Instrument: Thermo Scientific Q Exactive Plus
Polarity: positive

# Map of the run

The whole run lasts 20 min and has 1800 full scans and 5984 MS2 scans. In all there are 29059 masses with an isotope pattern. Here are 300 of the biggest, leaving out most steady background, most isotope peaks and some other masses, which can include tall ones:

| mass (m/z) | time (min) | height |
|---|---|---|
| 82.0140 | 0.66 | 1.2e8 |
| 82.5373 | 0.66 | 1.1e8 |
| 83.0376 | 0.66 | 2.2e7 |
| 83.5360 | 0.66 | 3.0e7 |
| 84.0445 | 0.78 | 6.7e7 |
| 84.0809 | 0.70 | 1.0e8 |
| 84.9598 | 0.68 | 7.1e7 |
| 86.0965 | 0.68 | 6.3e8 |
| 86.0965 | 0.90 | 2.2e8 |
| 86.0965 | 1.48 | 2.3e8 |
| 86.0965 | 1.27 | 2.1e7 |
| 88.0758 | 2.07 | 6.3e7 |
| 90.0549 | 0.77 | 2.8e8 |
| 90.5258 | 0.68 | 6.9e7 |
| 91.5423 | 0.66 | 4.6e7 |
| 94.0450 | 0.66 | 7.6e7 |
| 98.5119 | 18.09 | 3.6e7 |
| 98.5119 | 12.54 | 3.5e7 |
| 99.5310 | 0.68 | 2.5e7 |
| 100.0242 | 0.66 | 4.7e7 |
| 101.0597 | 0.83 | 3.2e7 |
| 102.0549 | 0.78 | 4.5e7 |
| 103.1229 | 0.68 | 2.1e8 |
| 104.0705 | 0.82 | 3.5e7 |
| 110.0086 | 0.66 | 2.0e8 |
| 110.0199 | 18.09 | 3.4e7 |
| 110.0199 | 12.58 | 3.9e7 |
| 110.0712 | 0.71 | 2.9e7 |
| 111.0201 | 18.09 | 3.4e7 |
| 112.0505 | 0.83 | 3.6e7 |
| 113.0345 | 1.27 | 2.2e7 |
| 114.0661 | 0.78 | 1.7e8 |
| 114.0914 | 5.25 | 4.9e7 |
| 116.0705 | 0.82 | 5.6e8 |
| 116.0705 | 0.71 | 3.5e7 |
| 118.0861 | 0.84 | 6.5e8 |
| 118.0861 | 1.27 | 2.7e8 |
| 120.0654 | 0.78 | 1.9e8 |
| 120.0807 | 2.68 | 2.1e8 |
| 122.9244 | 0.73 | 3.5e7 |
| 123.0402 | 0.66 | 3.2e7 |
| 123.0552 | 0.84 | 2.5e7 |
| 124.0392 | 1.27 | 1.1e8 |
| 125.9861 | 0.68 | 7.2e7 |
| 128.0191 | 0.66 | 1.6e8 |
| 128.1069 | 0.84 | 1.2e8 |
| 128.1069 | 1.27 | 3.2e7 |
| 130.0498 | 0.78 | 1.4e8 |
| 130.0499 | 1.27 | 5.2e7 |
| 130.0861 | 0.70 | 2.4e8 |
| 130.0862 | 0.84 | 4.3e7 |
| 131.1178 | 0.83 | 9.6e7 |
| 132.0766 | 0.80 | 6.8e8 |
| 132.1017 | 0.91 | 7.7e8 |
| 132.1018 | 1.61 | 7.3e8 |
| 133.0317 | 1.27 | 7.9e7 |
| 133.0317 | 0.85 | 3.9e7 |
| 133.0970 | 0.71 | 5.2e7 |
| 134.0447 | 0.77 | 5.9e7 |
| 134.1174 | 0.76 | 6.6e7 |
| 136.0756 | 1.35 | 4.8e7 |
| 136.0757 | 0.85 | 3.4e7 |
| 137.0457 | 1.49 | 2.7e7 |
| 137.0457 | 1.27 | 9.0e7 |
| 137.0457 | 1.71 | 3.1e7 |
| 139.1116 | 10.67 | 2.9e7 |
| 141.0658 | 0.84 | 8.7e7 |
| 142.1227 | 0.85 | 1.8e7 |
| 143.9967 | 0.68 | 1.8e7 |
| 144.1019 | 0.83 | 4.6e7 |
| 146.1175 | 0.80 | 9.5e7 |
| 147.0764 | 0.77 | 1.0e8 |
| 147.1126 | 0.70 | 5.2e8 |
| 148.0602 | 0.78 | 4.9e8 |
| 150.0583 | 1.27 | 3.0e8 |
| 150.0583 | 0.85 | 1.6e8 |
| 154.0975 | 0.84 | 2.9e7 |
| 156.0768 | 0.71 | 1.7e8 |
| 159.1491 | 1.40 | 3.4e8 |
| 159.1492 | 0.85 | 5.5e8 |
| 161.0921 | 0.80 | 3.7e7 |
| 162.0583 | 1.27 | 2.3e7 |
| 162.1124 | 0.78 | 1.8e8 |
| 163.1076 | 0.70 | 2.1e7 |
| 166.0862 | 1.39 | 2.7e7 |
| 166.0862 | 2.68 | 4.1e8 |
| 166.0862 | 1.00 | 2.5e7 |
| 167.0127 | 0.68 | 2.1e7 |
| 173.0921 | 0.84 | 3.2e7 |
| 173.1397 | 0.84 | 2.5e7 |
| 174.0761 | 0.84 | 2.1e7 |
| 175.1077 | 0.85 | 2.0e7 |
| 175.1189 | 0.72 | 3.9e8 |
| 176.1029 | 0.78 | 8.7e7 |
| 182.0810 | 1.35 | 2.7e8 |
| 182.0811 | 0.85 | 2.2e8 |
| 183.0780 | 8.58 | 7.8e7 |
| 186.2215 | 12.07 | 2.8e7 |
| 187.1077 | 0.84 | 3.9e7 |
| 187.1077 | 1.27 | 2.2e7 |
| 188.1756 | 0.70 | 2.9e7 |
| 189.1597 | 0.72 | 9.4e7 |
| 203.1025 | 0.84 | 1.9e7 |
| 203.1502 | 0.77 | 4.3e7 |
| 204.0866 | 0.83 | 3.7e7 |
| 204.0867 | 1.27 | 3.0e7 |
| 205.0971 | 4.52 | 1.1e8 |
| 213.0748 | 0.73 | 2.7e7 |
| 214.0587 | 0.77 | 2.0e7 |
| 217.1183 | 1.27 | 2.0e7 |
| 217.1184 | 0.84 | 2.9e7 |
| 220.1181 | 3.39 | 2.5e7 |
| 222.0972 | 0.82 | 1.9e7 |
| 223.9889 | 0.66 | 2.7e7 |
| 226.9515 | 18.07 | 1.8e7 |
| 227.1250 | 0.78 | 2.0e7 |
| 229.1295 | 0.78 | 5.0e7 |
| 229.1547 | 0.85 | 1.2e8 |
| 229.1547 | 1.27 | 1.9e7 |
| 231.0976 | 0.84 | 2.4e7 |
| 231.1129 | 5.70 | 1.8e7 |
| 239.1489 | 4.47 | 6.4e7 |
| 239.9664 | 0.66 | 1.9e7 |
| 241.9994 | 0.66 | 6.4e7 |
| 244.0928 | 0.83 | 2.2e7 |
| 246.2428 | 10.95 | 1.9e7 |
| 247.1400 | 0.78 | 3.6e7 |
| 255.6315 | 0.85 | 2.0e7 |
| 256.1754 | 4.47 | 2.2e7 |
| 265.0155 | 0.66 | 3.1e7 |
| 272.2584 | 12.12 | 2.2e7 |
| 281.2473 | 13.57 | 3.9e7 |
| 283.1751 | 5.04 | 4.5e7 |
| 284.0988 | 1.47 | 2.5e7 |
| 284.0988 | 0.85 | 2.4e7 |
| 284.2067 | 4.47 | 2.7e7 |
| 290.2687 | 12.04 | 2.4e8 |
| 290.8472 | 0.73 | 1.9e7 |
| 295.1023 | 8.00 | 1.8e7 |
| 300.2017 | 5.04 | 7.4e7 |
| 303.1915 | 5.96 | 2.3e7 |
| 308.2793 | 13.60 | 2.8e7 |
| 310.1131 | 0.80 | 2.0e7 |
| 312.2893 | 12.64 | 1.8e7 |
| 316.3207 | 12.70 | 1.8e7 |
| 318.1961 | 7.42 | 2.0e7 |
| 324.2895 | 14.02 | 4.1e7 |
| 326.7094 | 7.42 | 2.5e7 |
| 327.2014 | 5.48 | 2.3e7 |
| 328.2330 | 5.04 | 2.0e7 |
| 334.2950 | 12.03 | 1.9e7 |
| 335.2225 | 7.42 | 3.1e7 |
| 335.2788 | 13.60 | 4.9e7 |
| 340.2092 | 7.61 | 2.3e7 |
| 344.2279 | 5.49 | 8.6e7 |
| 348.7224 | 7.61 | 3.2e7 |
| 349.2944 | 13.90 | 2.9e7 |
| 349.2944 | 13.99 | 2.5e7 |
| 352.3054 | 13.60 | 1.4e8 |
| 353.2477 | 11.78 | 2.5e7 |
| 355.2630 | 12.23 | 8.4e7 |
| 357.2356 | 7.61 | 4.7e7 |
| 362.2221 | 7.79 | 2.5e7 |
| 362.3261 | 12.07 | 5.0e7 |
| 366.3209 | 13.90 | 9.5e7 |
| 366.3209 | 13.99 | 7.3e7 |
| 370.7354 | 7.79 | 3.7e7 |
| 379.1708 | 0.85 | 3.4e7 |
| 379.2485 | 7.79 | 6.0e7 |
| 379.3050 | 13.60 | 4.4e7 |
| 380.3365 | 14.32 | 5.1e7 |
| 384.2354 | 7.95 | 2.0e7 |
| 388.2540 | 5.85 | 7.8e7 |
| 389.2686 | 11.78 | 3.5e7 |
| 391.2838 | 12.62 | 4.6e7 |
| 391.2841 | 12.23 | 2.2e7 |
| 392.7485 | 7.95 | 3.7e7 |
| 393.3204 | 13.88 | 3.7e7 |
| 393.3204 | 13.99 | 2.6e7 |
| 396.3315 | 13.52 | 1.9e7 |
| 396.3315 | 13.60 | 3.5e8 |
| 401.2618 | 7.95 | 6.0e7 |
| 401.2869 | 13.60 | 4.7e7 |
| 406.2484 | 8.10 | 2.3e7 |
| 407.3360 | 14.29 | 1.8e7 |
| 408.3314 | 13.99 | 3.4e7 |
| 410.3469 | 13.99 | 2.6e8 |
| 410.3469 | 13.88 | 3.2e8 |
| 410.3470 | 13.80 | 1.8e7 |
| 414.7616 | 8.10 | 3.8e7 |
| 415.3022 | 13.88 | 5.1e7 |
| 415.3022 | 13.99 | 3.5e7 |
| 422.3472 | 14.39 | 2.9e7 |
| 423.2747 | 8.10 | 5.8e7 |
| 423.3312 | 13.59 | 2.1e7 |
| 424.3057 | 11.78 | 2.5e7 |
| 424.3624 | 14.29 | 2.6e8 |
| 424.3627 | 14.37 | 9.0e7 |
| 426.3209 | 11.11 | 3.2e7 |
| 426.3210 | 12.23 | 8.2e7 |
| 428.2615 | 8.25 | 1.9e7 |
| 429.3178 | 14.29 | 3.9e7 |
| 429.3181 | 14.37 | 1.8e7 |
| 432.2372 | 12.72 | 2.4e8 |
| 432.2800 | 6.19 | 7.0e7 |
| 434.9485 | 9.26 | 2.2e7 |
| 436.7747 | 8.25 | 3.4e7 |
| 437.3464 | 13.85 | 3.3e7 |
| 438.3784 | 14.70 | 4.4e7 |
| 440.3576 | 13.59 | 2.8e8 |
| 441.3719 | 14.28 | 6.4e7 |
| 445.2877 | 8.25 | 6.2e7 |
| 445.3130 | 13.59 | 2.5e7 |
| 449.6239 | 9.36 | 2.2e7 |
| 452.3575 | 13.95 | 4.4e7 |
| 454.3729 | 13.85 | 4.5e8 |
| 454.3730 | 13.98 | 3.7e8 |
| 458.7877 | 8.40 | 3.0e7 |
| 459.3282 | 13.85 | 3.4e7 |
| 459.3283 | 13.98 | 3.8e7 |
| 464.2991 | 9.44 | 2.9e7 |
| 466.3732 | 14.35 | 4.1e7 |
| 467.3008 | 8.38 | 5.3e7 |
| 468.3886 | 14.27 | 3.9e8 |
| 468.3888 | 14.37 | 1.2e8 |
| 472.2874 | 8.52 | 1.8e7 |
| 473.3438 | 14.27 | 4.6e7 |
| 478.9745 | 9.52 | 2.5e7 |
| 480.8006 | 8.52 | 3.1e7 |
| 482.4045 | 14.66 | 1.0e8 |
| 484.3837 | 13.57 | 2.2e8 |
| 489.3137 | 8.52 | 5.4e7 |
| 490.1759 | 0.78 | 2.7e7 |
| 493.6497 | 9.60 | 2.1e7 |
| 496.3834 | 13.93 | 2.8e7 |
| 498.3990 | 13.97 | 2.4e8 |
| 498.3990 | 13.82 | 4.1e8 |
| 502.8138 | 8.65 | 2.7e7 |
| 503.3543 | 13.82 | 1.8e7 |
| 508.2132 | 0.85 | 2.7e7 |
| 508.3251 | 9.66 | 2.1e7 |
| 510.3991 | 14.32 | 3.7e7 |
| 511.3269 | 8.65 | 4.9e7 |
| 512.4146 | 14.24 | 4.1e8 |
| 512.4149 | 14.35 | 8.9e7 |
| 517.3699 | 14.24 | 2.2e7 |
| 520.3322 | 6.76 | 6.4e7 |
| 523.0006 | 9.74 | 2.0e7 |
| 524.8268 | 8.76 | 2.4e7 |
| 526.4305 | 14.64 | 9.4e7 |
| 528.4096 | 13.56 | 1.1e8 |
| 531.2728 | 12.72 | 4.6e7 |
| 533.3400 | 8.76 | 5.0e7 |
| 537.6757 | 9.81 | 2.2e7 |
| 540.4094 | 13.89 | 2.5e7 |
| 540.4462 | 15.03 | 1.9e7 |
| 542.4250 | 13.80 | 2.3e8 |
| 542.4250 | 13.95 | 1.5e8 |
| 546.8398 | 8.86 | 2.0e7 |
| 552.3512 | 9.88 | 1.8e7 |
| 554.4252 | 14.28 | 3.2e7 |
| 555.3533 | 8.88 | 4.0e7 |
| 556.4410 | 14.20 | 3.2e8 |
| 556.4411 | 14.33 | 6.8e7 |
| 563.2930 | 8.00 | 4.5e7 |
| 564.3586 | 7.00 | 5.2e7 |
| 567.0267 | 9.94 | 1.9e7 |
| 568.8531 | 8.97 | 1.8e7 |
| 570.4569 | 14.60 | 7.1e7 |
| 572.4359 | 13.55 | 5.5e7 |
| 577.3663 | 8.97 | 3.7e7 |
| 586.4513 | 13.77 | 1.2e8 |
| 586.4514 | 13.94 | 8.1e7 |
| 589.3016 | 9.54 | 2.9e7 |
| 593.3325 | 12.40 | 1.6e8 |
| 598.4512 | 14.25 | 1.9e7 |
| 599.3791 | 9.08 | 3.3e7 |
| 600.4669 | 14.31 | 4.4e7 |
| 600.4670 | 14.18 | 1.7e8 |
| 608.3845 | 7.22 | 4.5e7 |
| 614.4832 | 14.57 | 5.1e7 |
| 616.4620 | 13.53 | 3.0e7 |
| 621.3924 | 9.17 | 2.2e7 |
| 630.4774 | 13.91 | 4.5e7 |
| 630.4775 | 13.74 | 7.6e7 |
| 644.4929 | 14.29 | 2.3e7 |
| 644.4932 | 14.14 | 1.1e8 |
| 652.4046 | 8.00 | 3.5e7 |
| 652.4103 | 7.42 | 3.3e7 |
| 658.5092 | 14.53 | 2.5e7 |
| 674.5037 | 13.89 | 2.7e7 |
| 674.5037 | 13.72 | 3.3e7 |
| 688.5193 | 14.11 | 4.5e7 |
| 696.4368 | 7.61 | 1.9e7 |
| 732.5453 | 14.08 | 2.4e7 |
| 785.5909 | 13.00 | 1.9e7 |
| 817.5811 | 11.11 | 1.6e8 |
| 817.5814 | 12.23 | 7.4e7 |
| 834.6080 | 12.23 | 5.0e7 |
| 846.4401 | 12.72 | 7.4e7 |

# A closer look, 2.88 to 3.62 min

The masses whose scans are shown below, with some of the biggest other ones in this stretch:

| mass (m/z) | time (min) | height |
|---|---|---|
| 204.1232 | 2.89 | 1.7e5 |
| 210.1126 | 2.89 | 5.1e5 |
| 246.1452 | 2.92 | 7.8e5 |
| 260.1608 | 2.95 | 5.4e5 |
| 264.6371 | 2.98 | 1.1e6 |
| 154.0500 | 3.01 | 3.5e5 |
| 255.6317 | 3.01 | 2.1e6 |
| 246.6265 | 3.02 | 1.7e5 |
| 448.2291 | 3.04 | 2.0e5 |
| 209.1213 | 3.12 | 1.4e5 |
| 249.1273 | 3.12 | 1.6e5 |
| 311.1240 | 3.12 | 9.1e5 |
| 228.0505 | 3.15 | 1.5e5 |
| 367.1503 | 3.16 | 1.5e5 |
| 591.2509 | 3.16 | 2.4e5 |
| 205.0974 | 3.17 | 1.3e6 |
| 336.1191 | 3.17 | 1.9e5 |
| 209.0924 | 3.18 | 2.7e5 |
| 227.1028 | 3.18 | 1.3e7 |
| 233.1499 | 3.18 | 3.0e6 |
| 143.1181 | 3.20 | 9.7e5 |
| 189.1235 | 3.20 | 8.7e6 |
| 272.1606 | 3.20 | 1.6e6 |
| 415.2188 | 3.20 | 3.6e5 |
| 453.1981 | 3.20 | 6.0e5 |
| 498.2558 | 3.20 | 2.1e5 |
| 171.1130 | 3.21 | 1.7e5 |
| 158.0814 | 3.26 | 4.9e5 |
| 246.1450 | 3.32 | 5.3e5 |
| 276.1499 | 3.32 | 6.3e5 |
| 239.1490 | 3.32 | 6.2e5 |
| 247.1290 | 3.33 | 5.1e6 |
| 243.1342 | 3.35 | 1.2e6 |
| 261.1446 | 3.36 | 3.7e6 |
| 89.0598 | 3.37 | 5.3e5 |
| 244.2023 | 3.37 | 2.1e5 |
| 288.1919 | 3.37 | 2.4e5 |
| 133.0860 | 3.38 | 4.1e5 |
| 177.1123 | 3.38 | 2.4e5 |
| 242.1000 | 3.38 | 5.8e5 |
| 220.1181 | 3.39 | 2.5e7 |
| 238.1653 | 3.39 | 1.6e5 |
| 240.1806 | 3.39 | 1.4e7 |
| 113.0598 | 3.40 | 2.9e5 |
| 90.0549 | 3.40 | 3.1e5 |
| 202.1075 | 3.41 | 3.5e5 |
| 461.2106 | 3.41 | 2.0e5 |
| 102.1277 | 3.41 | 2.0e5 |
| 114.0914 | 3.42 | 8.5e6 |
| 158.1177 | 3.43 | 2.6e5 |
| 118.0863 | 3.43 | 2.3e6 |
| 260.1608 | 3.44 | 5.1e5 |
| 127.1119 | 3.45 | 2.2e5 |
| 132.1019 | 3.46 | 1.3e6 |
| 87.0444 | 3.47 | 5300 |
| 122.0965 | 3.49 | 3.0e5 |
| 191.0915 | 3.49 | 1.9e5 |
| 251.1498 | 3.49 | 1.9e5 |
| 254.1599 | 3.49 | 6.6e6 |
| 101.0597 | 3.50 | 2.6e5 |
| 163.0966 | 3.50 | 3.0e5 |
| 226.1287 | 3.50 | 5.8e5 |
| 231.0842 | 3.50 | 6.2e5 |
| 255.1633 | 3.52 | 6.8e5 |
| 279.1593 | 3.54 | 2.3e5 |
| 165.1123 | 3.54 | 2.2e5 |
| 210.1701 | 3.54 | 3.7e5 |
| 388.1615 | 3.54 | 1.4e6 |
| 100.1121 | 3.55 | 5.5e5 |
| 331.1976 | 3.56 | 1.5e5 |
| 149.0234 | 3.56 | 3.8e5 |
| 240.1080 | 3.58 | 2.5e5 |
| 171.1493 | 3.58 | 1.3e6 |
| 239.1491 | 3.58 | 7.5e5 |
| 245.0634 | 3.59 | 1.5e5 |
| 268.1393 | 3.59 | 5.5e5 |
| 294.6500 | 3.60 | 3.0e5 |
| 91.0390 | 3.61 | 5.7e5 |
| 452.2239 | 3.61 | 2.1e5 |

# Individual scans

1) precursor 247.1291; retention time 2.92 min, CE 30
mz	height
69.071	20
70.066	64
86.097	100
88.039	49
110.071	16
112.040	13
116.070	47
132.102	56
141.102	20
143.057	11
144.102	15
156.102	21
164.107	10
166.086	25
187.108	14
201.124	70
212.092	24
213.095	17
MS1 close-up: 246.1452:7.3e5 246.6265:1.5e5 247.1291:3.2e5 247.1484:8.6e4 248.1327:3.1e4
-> C10H18N2O5, [M+H]+: aspartylleucine or an isomer (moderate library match). CC(C)CC(NC(=O)C(N)CC(=O)O)C(=O)O.
Peaks: m/z 69.071 C5H9+ | m/z 70.066 C4H8N+ | m/z 86.097 C5H12N+ | m/z 88.039 C3H6NO2+ | m/z 116.070 C5H10NO2+ | m/z 132.102 C6H14NO2+ | m/z 141.102 C7H13N2O+ | m/z 156.102 C8H14NO2+ | m/z 166.086 C9H12NO2+ | m/z 187.108 C8H15N2O3+ | m/z 201.124 C9H17N2O3+ | m/z 212.092 C10H14NO4+

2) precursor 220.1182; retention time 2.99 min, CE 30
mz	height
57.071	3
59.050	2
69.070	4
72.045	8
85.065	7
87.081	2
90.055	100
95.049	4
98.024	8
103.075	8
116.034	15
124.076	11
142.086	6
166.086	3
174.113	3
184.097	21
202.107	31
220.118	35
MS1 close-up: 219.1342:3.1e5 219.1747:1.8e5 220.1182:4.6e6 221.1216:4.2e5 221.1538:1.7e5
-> Level 2: pantothenic acid | C9H17NO5 | [M+H]+ | O=C(O)CCNC(=O)C(O)C(C)(C)CO.
Peaks: m/z 57.071 C4H9+ | m/z 59.050 C3H7O+ | m/z 69.070 C5H9+ | m/z 72.045 C3H6NO+ | m/z 85.065 C5H9O+ | m/z 87.081 C5H11O+ | m/z 90.055 C3H8NO2+ | m/z 95.049 C6H7O+ | m/z 98.024 C4H4NO2+ | m/z 103.075 C5H11O2+ | m/z 116.034 C4H6NO3+ | m/z 124.076 C7H10NO+ | m/z 142.086 C7H12NO2+ | m/z 166.086 C9H12NO2+ | m/z 174.113 C8H16NO3+ | m/z 184.097 C9H14NO3+ | m/z 202.107 C9H16NO4+ | m/z 220.118 C9H18NO5+ precursor

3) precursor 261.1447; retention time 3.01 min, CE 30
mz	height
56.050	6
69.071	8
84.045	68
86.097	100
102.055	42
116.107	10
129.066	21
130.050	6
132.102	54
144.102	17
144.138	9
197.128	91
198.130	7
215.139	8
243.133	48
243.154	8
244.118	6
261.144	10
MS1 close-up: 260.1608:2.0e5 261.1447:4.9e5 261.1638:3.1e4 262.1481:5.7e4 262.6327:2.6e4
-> Level 3: related to the [M+H]+ ion of 2-(3-carboxypropanoylamino)-3-methylpentanoic acid, CCC(C)C(N=C(O)CCC(=O)O)C(=O)O, with +CH3N (+29.0265 Da). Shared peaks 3, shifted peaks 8. That gives C11H20N2O5 ([M+H]+). The link is tentative.
Peaks: m/z 69.071 C5H9+ | m/z 84.045 C4H6NO+ | m/z 86.097 C5H12N+ | m/z 102.055 C4H8NO2+ | m/z 129.066 C5H9N2O2+ | m/z 130.050 C5H8NO3+ | m/z 132.102 C6H14NO2+ | m/z 144.102 C7H14NO2+ | m/z 197.128 C10H17N2O2+ | m/z 215.139 C10H19N2O3+ | m/z 243.133 C11H19N2O4+ | m/z 261.144 C11H21N2O5+ precursor

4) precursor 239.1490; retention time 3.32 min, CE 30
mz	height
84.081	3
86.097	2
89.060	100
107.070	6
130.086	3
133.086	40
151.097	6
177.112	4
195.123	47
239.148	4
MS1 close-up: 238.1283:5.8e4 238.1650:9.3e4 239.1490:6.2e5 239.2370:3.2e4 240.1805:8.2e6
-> Composition C10H23O6+; not identified further.
Peaks: m/z 89.060 C4H9O2+ | m/z 107.070 C4H11O3+ | m/z 151.097 C6H15O4+ | m/z 177.112 C8H17O4+ | m/z 195.123 C8H19O5+ | m/z 239.148 C10H23O6+ precursor

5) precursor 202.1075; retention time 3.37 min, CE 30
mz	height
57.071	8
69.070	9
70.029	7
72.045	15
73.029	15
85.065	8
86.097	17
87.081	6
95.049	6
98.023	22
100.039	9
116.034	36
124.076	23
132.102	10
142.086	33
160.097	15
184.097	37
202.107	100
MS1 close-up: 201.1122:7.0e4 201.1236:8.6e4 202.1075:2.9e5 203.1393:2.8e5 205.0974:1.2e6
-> This mass peaks at the same time as that of scan 2, and the two masses fit one molecule, C9H17NO5, as [M+H]+ there and [M+H-H2O]+ here. [M+H-H2O]+ of pantothenic acid (C9H17NO5); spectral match. CC(C)(CO)C(O)C(=O)NCCC(=O)O.
Peaks: m/z 57.071 C4H9+ | m/z 69.070 C5H9+ | m/z 70.029 C3H4NO+ | m/z 72.045 C3H6NO+ | m/z 73.029 C3H5O2+ | m/z 85.065 C5H9O+ | m/z 86.097 C5H12N+ | m/z 87.081 C5H11O+ | m/z 95.049 C6H7O+ | m/z 98.023 C4H4NO2+ | m/z 100.039 C4H6NO2+ | m/z 116.034 C4H6NO3+ | m/z 124.076 C7H10NO+ | m/z 132.102 C6H14NO2+ | m/z 142.086 C7H12NO2+ | m/z 160.097 C7H14NO3+ | m/z 184.097 C9H14NO3+ | m/z 202.107 C9H16NO4+ precursor

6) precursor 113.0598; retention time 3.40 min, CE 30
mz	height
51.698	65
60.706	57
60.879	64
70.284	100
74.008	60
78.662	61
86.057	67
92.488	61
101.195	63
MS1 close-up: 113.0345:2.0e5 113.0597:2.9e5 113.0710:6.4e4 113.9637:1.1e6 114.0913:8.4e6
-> Tentative composition C6H9O2+. Another ion of the same compound would help confirm this. Some main peaks are unassigned, so the spectrum may be mixed. The spectrum may be mixed.

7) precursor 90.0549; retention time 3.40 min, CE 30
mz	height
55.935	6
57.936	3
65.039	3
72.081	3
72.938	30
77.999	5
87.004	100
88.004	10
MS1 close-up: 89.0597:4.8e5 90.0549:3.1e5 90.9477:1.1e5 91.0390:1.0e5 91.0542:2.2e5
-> Composition C3H8NO2+; not identified further. Some main peaks are unassigned, so the spectrum may be mixed.

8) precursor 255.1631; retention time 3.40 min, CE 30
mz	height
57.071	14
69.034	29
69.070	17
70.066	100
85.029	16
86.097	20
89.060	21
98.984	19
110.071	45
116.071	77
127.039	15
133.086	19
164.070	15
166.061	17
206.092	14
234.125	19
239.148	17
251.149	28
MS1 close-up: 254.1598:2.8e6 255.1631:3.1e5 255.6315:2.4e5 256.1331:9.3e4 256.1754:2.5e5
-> Tentative composition C10H24NO6+. What was isolated is the M+1 isotope of that ion. The spectrum may be mixed.

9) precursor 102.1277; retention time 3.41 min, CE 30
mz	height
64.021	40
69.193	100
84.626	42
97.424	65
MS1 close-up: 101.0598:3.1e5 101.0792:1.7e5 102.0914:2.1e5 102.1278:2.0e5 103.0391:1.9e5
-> Tentative composition C6H16N+. A better scan would help confirm this. Some main peaks are unassigned, so the spectrum may be mixed. The spectrum may be mixed.

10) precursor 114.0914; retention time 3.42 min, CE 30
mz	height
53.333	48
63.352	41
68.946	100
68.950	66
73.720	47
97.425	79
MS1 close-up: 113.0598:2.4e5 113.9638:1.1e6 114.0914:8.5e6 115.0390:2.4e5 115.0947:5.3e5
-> Tentative composition C6H12NO+. A better scan would help confirm this. Some main peaks are unassigned, so the spectrum may be mixed.

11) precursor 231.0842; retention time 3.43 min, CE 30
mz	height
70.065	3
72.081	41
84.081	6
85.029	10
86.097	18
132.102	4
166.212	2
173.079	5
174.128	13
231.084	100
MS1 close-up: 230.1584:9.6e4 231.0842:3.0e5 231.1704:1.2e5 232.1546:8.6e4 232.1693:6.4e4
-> Small ions: 84.081 C5H10N+, 72.081 C4H10N+, 70.065 C4H8N+. No formula scored well. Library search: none.

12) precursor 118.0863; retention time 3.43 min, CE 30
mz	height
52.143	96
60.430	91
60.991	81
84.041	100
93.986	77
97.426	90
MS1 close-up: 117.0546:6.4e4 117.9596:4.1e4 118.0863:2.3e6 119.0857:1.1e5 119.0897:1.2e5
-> Composition C5H12NO2+; not identified further. Some main peaks are unassigned, so the spectrum may be mixed.

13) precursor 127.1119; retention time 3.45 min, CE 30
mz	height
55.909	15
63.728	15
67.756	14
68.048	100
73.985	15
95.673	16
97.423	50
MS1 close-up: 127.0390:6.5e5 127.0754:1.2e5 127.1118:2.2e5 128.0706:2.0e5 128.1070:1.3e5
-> Tentative composition C8H15O+. Some main peaks are unassigned, so the spectrum may be mixed. The spectrum may be mixed.

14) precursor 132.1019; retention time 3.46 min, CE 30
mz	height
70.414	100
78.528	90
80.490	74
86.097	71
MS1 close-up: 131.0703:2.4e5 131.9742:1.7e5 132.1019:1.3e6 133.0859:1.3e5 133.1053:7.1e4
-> Composition C6H14NO2+; not identified further. A better scan would help confirm this. Some main peaks are unassigned, so the spectrum may be mixed.

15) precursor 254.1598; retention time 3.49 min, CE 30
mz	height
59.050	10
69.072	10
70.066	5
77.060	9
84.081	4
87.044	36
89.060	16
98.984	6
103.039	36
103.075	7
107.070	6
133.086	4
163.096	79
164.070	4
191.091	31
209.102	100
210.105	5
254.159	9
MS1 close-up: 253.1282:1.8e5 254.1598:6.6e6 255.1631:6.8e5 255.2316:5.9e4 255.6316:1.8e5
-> Composition C10H24NO6+; not identified further.
Peaks: m/z 59.050 C3H7O+ | m/z 77.060 C3H9O2+ | m/z 87.044 C4H7O2+ | m/z 89.060 C4H9O2+ | m/z 103.039 C4H7O3+ | m/z 103.075 C5H11O2+ | m/z 107.070 C4H11O3+ | m/z 163.096 C7H15O4+ | m/z 191.091 C8H15O5+ | m/z 209.102 C8H17O6+ | m/z 254.159 C10H24NO6+ precursor

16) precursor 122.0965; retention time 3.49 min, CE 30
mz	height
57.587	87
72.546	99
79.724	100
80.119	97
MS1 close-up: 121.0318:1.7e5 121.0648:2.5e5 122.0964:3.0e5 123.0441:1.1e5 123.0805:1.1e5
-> Composition C8H12N+; not identified further. Possibly formed in the source. Some main peaks are unassigned, so the spectrum may be mixed.

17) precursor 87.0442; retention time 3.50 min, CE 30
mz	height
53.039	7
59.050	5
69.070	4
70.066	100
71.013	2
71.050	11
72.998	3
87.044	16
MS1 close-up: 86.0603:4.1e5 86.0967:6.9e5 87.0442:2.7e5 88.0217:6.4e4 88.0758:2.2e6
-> Appears at about the same time as scan 15, whose fragments include this mass, so it may be a piece formed before the scan. Going by this scan only: Small ions: 71.050 C4H7O+, 53.039 C4H5+. No formula scored well. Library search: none.

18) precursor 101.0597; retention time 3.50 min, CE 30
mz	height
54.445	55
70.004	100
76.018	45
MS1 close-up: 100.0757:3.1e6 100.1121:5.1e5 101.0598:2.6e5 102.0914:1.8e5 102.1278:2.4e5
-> Tentative composition C5H9O2+. A better scan would help confirm this. Some main peaks are unassigned, so the spectrum may be mixed. The spectrum may be mixed.

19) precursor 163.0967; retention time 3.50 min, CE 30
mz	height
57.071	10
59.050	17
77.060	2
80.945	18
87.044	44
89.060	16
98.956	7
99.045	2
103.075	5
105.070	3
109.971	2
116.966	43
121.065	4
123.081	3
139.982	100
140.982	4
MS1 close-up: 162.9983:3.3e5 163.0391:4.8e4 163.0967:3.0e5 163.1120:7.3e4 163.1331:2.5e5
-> Elutes with scan 15, which has this ion among its fragments, so it may be a piece broken off in the ion source. Going by this scan only: Likely formula C7H14O4 ([M+H]+, ion C7H15O4+). Some main peaks are unassigned, so the spectrum may be mixed. The spectrum may be mixed.

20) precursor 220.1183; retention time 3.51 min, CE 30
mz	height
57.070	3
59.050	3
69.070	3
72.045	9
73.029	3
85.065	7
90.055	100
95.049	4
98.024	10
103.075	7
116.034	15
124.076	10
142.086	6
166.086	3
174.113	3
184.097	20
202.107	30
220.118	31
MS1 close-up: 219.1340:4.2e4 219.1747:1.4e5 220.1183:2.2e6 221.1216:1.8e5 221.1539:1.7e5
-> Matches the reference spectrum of pantothenic acid. Formula C9H17NO5, ion [M+H]+, structure CC(C)(CO)C(O)C(=O)NCCC(=O)O.
Peaks: m/z 57.070 C4H9+ | m/z 59.050 C3H7O+ | m/z 69.070 C5H9+ | m/z 72.045 C3H6NO+ | m/z 73.029 C3H5O2+ | m/z 85.065 C5H9O+ | m/z 90.055 C3H8NO2+ | m/z 95.049 C6H7O+ | m/z 98.024 C4H4NO2+ | m/z 103.075 C5H11O2+ | m/z 116.034 C4H6NO3+ | m/z 124.076 C7H10NO+ | m/z 142.086 C7H12NO2+ | m/z 166.086 C9H12NO2+ | m/z 174.113 C8H16NO3+ | m/z 184.097 C9H14NO3+ | m/z 202.107 C9H16NO4+ | m/z 220.118 C9H18NO5+ precursor

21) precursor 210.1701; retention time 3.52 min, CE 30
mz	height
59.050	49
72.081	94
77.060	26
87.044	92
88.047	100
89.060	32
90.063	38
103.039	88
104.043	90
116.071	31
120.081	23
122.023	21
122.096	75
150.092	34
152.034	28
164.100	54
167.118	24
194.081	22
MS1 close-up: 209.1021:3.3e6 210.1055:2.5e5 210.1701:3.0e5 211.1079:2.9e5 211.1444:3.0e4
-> Tentative composition C9H24NO4+. This spectrum alone may not be enough to confirm it. The spectrum may be mixed.

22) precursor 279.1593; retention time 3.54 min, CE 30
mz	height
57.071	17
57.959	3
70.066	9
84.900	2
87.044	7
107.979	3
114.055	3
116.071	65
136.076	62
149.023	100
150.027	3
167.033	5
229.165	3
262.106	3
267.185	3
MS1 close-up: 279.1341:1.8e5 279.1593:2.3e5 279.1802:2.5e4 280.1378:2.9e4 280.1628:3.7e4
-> Likely Dibutyl phthalate, CCCCOC(=O)c1ccccc1C(=O)OCCCC or a close isomer (C16H22O4, [M+H]+).

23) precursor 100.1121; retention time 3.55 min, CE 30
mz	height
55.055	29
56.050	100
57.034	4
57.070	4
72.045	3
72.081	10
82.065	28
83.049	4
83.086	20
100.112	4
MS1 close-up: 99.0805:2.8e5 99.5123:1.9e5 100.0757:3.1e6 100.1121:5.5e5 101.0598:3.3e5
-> Likely formula C6H13N ([M+H]+, ion C6H14N+).
Chance of each structure for C6H13N [M+H]+: Cyclohexylamine, NC1CCCCC1 (44%) | none of these (56%)
Peaks: m/z 55.055 C4H7+ | m/z 56.050 C3H6N+ | m/z 57.070 C4H9+ | m/z 72.081 C4H10N+ | m/z 83.086 C6H11+ | m/z 100.112 C6H14N+ precursor

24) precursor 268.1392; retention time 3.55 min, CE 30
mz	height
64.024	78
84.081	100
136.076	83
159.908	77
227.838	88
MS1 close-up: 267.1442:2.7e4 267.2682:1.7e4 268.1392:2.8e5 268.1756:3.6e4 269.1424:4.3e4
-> Tentative composition C10H22NO7+. Some main peaks are unassigned, so the spectrum may be mixed.

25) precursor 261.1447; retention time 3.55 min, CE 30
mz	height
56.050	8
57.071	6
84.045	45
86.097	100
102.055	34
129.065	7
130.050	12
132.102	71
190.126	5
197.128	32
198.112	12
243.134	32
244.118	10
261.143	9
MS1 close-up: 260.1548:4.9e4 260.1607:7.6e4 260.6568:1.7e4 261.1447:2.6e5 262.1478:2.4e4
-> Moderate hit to gamma-Glutamylleucine, CC(C)CC(NC(=O)CCC(N)C(=O)O)C(=O)O; C11H20N2O5 as [M+H]+. The formula is firmer than the structure.
Peaks: m/z 56.050 C3H6N+ | m/z 84.045 C4H6NO+ | m/z 86.097 C5H12N+ | m/z 102.055 C4H8NO2+ | m/z 130.050 C5H8NO3+ | m/z 132.102 C6H14NO2+ | m/z 198.112 C10H16NO3+ | m/z 243.134 C11H19N2O4+ | m/z 244.118 C11H18NO5+ | m/z 261.143 C11H21N2O5+ precursor

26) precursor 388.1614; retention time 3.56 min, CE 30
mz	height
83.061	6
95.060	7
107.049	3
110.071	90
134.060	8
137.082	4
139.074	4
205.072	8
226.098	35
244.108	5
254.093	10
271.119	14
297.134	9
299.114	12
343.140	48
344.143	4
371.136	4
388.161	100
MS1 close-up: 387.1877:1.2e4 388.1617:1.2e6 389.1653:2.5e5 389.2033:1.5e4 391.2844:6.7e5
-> Composition C18H22N5O5+; not identified further.
Peaks: m/z 83.061 C4H7N2+ | m/z 95.060 C5H7N2+ | m/z 110.071 C5H8N3+ | m/z 134.060 C8H8NO+ | m/z 205.072 C9H9N4O2+ | m/z 226.098 C13H12N3O+ | m/z 244.108 C13H14N3O2+ | m/z 254.093 C14H12N3O2+ | m/z 271.119 C14H15N4O2+ | m/z 297.134 C16H17N4O2+ | m/z 299.114 C15H15N4O3+ | m/z 343.140 C17H19N4O4+ | m/z 371.136 C18H19N4O5+ | m/z 388.161 C18H22N5O5+ precursor

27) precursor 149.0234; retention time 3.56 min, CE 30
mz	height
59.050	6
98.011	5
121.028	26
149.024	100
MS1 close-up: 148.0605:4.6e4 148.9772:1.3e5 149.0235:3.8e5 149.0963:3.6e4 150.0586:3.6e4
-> Composition C8H5O3+; not identified further. Possibly formed in the source.
Peaks: m/z 121.028 C7H5O2+ | m/z 149.024 C8H5O3+ precursor

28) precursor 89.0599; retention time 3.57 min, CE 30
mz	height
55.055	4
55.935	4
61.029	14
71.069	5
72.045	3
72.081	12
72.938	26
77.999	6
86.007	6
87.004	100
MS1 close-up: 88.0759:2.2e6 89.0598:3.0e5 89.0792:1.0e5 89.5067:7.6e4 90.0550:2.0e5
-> Composition C4H9O2+; not identified further. A better scan would help confirm this. Some main peaks are unassigned, so the spectrum may be mixed. The spectrum may be mixed.

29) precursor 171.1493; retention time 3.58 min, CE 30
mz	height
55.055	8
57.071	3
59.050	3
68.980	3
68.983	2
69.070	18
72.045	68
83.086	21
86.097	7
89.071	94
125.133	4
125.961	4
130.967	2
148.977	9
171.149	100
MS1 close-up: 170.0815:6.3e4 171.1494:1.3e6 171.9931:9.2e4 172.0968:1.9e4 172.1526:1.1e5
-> Likely formula C9H18N2O ([M+H]+, ion C9H19N2O+).
Chance of each structure for C9H18N2O [M+H]+: 3-Cyclohexyl-1,1-dimethylurea, CN(C)C(=O)NC1CCCCC1 (27%) | none of these (73%)
Peaks: m/z 55.055 C4H7+ | m/z 69.070 C5H9+ | m/z 72.045 C3H6NO+ | m/z 83.086 C6H11+ | m/z 86.097 C5H12N+ | m/z 89.071 C3H9N2O+ | m/z 171.149 C9H19N2O+ precursor

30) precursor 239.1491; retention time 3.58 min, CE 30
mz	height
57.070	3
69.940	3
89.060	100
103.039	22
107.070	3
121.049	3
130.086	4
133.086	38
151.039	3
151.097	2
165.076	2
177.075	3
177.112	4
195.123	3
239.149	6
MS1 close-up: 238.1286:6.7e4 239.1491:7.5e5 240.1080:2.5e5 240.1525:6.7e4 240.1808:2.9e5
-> Composition C10H23O6+; not identified further. Possibly formed in the source.
Peaks: m/z 89.060 C4H9O2+ | m/z 103.039 C4H7O3+ | m/z 239.149 C10H23O6+ precursor

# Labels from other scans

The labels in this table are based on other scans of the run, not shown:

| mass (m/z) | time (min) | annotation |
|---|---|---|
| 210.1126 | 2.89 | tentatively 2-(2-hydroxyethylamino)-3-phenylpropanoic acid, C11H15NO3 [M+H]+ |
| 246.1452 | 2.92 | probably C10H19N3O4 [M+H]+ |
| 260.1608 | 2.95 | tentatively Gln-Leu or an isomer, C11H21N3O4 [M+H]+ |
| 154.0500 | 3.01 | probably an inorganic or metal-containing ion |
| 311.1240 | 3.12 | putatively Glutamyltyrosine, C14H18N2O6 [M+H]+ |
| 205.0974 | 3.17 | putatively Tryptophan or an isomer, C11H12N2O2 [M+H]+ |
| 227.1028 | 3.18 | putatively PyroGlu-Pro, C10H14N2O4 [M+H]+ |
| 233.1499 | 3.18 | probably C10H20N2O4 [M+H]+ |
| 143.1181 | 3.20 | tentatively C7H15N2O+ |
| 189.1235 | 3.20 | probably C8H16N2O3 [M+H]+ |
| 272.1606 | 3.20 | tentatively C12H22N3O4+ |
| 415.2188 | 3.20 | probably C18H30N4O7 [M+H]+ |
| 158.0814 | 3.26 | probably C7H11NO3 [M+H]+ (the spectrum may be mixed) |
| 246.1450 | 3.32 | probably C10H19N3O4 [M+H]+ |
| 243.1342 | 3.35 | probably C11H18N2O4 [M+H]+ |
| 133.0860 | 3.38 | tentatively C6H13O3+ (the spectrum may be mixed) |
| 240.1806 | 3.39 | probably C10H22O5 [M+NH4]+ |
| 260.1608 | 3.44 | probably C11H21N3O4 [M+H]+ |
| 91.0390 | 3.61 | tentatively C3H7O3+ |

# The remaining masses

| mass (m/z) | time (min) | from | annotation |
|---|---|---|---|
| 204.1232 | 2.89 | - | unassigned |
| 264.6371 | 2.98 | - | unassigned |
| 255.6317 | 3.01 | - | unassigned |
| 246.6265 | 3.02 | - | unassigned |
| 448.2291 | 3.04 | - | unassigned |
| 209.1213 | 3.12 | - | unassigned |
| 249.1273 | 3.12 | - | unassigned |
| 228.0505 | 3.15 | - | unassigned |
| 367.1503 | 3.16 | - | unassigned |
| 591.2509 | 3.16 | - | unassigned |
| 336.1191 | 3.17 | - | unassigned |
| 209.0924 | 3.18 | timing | probably [M+H-H2O]+ of the molecule that gives 227.1028 (putatively PyroGlu-Pro) |
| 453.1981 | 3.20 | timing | probably [2M+H]+ of the molecule that gives 227.1028 (putatively PyroGlu-Pro) |
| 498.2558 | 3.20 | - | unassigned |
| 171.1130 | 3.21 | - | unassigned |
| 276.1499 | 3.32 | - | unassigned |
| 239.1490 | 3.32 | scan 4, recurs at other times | C10H23O6+ (perhaps background, or a peak's tail) |
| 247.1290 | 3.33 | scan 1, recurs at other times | tentatively aspartylleucine or an isomer, C10H18N2O5 [M+H]+ (perhaps background, or a peak's tail) |
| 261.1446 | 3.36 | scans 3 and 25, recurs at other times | tentatively gamma-Glutamylleucine or an isomer, C11H20N2O5 [M+H]+ (perhaps background, or a peak's tail) |
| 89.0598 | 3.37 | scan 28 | probably C4H9O2+ (the spectrum may be mixed) |
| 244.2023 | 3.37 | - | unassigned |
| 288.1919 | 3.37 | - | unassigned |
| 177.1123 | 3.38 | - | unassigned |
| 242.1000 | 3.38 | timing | probably [M+Na]+ of the molecule that gives 220.1181 (putatively pantothenic acid) |
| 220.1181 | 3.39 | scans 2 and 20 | putatively pantothenic acid, C9H17NO5 [M+H]+ |
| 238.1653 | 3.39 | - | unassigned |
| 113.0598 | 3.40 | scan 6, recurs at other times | tentatively C6H9O2+ (the spectrum may be mixed) (perhaps background, or a peak's tail) |
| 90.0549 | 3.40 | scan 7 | probably C3H8NO2+ (the spectrum may be mixed) |
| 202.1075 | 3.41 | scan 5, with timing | probably [M+H-H2O]+ of the molecule that gives 220.1181 (putatively pantothenic acid) |
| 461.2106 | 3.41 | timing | probably [2M+Na]+ of the molecule that gives 220.1181 (putatively pantothenic acid) |
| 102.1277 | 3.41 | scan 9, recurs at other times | tentatively C6H16N+ (the spectrum may be mixed) (perhaps background, or a peak's tail) |
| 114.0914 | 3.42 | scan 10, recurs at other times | tentatively C6H12NO+ (the spectrum may be mixed) (perhaps background, or a peak's tail) |
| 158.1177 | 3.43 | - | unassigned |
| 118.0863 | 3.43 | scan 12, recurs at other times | probably C5H12NO2+ (the spectrum may be mixed) (perhaps background, or a peak's tail) |
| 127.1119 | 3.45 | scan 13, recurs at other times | tentatively C8H15O+ (the spectrum may be mixed) (perhaps background, or a peak's tail) |
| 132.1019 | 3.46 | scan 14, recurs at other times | probably C6H14NO2+ (the spectrum may be mixed) (perhaps background, or a peak's tail) |
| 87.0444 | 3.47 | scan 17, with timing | probably an in-source fragment of the molecule that gives 254.1599 (C10H24NO6+) |
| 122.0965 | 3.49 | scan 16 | probably C8H12N+ (the spectrum may be mixed) |
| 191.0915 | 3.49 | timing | probably an in-source fragment of the molecule that gives 254.1599 (C10H24NO6+) |
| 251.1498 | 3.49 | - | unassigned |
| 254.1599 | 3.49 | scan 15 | C10H24NO6+ |
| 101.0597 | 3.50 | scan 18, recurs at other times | tentatively C5H9O2+ (the spectrum may be mixed) (perhaps background, or a peak's tail) |
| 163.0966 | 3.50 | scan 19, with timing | C7H15O4+, probably an in-source fragment of the molecule that gives 254.1599 (C10H24NO6+) |
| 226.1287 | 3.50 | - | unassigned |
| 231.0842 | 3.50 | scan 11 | unassigned |
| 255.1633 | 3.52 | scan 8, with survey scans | probably an isotope peak of 254.1599 |
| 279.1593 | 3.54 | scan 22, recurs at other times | likely Dibutyl phthalate or an isomer, C16H22O4 [M+H]+, usually a lab contaminant (perhaps background, or a peak's tail) |
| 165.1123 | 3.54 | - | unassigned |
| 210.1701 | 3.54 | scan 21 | tentatively C9H24NO4+ (the spectrum may be mixed) |
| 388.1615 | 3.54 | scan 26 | C18H22N5O5+ |
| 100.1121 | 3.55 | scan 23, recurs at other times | probably C6H13N [M+H]+ (perhaps background, or a peak's tail) |
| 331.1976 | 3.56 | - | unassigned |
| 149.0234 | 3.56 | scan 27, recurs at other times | C8H5O3+ (perhaps background, or a peak's tail) |
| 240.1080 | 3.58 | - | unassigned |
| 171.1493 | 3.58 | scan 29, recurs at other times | probably C9H18N2O [M+H]+ (perhaps background, or a peak's tail) |
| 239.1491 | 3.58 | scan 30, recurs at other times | C10H23O6+ (perhaps background, or a peak's tail) |
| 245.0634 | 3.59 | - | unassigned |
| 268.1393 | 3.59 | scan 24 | tentatively C10H22NO7+ (the spectrum may be mixed) |
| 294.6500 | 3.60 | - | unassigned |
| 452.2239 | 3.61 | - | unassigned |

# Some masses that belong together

- At 3.18 min, 3 masses probably come from one molecule, putatively PyroGlu-Pro (C10H14N2O4): 227.1028 [M+H]+, 209.0924 [M+H-H2O]+ and 453.1981 [2M+H]+.
- At 3.39 min, 4 masses probably come from one molecule, putatively pantothenic acid (C9H17NO5): 220.1181 [M+H]+, 242.1000 [M+Na]+, 202.1075 [M+H-H2O]+ and 461.2106 [2M+Na]+.